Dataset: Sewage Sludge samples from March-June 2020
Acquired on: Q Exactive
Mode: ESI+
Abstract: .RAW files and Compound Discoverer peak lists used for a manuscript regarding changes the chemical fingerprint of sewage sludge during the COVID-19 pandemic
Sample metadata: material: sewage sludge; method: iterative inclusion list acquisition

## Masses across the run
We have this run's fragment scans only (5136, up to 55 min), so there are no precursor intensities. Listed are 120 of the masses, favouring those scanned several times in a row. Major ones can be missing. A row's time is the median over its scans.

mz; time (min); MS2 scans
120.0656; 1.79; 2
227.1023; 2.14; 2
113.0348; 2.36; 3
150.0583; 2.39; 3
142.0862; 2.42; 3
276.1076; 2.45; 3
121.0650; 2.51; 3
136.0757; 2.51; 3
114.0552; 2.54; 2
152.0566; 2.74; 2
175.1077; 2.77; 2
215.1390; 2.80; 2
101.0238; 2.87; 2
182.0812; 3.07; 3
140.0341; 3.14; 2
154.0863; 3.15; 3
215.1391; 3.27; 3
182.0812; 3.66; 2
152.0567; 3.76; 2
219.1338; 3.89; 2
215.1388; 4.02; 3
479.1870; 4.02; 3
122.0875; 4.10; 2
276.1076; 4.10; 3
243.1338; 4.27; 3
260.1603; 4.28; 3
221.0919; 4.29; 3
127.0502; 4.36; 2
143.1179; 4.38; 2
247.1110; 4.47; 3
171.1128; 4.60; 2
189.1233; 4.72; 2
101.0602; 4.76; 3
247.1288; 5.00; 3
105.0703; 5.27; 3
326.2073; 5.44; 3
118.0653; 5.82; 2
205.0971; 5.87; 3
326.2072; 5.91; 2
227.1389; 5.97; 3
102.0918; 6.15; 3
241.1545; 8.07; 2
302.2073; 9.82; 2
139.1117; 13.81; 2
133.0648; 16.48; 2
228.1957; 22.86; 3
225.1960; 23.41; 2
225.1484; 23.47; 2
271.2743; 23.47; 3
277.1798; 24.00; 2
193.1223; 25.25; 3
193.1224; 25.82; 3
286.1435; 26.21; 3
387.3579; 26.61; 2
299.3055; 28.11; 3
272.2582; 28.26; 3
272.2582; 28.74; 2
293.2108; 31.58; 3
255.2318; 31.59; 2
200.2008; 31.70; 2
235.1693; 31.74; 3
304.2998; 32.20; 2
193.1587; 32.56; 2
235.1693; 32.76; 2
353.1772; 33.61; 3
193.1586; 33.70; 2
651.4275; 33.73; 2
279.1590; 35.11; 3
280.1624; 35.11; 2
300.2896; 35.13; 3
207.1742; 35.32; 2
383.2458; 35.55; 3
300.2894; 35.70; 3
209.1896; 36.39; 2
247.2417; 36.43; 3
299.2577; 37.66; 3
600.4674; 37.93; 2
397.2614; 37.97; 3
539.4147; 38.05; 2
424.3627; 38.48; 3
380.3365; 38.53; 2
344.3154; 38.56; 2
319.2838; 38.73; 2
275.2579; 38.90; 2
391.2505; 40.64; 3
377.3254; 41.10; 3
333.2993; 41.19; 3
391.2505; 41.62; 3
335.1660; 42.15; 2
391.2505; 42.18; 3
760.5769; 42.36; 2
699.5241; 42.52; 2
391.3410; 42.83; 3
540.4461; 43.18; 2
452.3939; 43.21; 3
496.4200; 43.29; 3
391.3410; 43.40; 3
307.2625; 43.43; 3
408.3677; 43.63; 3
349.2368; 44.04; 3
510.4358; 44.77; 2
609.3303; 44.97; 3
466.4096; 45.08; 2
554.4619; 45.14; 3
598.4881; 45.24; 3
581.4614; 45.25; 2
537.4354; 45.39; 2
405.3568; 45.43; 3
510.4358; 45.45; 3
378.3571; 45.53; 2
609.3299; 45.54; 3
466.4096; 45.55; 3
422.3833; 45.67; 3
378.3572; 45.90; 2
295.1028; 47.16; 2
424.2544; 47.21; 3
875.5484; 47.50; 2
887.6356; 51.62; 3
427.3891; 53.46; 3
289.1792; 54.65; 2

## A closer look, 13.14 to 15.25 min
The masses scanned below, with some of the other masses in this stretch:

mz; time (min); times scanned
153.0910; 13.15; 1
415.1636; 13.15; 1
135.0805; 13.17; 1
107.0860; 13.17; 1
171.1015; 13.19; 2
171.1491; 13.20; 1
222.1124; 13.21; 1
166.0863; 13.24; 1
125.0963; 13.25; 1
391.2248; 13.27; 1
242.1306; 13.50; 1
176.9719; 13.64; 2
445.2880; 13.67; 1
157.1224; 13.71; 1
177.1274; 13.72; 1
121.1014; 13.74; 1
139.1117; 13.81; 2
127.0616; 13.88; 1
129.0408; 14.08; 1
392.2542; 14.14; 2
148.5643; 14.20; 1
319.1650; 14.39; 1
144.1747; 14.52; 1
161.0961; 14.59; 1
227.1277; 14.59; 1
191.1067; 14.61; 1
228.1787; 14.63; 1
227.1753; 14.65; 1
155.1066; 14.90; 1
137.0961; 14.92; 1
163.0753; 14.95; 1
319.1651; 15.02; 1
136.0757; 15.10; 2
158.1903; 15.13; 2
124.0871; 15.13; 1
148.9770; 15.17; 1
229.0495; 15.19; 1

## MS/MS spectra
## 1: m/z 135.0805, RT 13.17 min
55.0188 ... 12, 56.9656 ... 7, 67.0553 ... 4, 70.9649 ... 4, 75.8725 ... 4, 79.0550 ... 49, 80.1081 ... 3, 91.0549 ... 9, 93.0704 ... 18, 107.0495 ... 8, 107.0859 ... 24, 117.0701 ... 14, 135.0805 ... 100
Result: Assigned ions: 107.0859 C8H11+, 79.0550 C6H7+. Ion formula C9H11O+; adduct and structure open.

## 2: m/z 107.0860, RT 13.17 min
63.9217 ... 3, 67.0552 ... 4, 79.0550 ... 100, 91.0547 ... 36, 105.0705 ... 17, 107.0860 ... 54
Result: Peaks explained: 91.0547 C7H7+, 79.0550 C6H7+. Ion formula C8H11+; adduct and structure open.

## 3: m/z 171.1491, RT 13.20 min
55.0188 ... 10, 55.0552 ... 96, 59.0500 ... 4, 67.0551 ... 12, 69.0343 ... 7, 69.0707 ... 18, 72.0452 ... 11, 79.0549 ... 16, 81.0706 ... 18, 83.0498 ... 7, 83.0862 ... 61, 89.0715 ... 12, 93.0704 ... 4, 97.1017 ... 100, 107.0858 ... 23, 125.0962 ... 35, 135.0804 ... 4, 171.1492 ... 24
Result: Assigned product ions: 125.0962 C8H13O+, 107.0858 C8H11+, 97.1017 C7H13+, 83.0862 C6H11+, 69.0707 C5H9+, 55.0552 C4H7+. Ion formula C9H19N2O+; adduct and structure open.

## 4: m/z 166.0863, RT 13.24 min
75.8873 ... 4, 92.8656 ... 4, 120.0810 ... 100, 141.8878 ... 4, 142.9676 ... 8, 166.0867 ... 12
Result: Ion formula C9H12NO2+; adduct and structure open. Possibly formed in the source.

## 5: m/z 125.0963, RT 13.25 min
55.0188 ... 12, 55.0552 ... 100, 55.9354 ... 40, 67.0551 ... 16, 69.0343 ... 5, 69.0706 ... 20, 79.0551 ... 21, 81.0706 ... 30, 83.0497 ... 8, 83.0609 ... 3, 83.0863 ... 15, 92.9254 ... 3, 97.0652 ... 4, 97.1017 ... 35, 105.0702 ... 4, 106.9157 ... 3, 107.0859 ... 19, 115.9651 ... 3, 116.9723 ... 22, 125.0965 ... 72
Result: Peaks explained: 97.1017 C7H13+, 81.0706 C6H9+, 55.0552 C4H7+. Ion formula C8H13O+; adduct and structure open.

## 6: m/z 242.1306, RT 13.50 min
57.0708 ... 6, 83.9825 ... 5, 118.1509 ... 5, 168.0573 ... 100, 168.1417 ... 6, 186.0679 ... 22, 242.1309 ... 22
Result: Assigned product ions: 186.0679 C9H13ClNO+, 168.0573 C9H11ClN+, 57.0708 C4H9+. threo-Dihydrobupropion, CC(NC(C)(C)C)C(O)c1cccc(Cl)c1; C13H20ClNO, [M+H]+. No standard was run. Class: Benzene and substituted derivatives.
Possible structures for C13H20ClNO [M+H]+ (probability):
threo-Dihydrobupropion, CC(NC(C)(C)C)C(O)c1cccc(Cl)c1 (97%)
other (3%)

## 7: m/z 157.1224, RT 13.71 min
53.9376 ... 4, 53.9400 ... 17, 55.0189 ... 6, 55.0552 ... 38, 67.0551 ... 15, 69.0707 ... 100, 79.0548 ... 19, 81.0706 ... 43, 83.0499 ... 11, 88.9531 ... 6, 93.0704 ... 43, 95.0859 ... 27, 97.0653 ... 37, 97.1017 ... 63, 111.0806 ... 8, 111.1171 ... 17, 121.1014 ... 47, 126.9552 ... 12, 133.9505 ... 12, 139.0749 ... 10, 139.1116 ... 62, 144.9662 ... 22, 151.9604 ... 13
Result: Assigned product ions: 97.1017 C7H13+, 69.0707 C5H9+. Likely formula C9H16O2 ([M+H]+, ion C9H17O2+). Class: Lactones.
Possible structures for C9H16O2 [M+H]+ (probability):
Delta-nonalactone, CCCCC1CCCC(=O)O1 (14%)
-Nonanolactone, CCCCCC1CCC(=O)O1 (14%)
3-Methyl-4-octanolide, CCCCC1OC(=O)CC1C (5%)
4-Hydroxynonenal, CCCCCC(O)C=CC=O (3%)
other (64%)

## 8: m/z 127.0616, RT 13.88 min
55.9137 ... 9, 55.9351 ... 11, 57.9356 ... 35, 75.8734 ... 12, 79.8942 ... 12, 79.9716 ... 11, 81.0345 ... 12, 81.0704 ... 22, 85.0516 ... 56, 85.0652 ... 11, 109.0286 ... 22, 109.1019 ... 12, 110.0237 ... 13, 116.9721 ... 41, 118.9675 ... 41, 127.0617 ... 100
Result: Precursor loses C2H2O to 85.0516. Fragments with one fitting formula: 85.0652 C5H9O+, 81.0704 C6H9+.

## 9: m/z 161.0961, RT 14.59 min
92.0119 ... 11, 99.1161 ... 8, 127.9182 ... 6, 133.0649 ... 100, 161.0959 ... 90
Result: Likely formula C11H12O ([M+H]+, ion C11H13O+).

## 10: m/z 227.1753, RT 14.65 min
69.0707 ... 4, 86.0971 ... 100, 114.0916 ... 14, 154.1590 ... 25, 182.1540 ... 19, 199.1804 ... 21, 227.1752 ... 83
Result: Peaks explained: 199.1804 C11H23N2O+, 182.1540 C11H20NO+, 154.1590 C10H20N+, 86.0971 C5H12N+. Ion formula C12H23N2O2+; adduct and structure open. Class: Carboxylic acids and derivatives.

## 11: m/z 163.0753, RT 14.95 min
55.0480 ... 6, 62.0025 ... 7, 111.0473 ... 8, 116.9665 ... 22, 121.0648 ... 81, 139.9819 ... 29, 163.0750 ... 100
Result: Precursor loses C2H2O to 121.0648. Ion formula probably C10H11O2+. This spectrum alone may not be enough to confirm it.

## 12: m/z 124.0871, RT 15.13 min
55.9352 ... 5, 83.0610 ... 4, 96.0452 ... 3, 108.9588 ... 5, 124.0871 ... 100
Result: Ion formula probably C6H10N3+. A better scan would help confirm this.

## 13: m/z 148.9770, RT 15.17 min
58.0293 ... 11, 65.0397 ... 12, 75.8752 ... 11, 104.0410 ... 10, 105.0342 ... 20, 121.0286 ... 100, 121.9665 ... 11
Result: Precursor loses HCN to 121.9665.

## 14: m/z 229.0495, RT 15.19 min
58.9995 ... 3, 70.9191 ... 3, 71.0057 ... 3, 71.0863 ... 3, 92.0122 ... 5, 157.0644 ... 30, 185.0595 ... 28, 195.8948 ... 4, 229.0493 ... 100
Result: Precursor loses CO2 to 185.0595. Likely formula C13H8O4 ([M+H]+, ion C13H9O4+). A better scan would help confirm this.
Possible structures for C13H8O4 [M+H]+ (probability):
Urolithin, O=c1oc2cc(O)ccc2c2ccc(O)cc12 (35%)
10-methylpyrano[2,3-f]chromene-4,8-dione, Cc1cc(=O)oc2ccc3c(=O)ccoc3c12 (3%)
other (62%)

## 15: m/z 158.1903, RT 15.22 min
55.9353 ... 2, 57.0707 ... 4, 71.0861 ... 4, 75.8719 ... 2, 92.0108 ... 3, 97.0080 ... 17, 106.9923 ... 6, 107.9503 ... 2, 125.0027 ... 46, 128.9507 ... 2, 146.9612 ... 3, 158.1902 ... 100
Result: Ion formula probably C10H24N+. This spectrum alone may not be enough to confirm it.

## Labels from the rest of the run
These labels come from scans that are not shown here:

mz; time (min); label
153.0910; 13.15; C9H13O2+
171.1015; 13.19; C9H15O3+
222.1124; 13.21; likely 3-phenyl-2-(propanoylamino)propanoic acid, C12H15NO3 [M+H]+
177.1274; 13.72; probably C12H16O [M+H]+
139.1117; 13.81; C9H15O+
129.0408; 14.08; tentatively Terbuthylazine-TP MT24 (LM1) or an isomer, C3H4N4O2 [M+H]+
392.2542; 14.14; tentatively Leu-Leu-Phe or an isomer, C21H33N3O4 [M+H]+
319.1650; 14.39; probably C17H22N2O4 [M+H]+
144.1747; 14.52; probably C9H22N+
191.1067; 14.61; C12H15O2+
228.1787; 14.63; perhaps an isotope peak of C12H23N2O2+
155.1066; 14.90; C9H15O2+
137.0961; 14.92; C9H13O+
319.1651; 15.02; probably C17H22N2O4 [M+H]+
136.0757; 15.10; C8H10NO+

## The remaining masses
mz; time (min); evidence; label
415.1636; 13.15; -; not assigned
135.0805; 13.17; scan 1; C9H11O+
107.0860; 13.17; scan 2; C8H11+
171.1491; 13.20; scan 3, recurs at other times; C9H19N2O+ (perhaps background, or a peak's tail)
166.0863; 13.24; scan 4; C9H12NO2+
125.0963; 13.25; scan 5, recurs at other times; C8H13O+ (perhaps background, or a peak's tail)
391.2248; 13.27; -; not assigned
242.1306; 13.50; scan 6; threo-Dihydrobupropion, C13H20ClNO [M+H]+
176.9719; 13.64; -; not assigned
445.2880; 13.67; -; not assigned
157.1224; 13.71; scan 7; probably C9H16O2 [M+H]+
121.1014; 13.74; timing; probably [M+H-2H2O]+ of the molecule that gives 157.1224 (C9H16O2)
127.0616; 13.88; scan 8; not assigned
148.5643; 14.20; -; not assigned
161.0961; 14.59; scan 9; probably C11H12O [M+H]+
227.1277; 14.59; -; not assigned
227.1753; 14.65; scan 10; C12H23N2O2+
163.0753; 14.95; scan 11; tentatively C10H11O2+
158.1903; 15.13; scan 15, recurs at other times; tentatively C10H24N+ (perhaps background, or a peak's tail)
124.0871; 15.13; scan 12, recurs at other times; tentatively C6H10N3+ (perhaps background, or a peak's tail)
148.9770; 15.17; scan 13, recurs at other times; not assigned (perhaps background, or a peak's tail)
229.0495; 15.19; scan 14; probably C13H8O4 [M+H]+

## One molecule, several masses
- At 13.71 min, 2 masses probably come from one molecule, C9H16O2: 157.1224 [M+H]+ and 121.1014 [M+H-2H2O]+.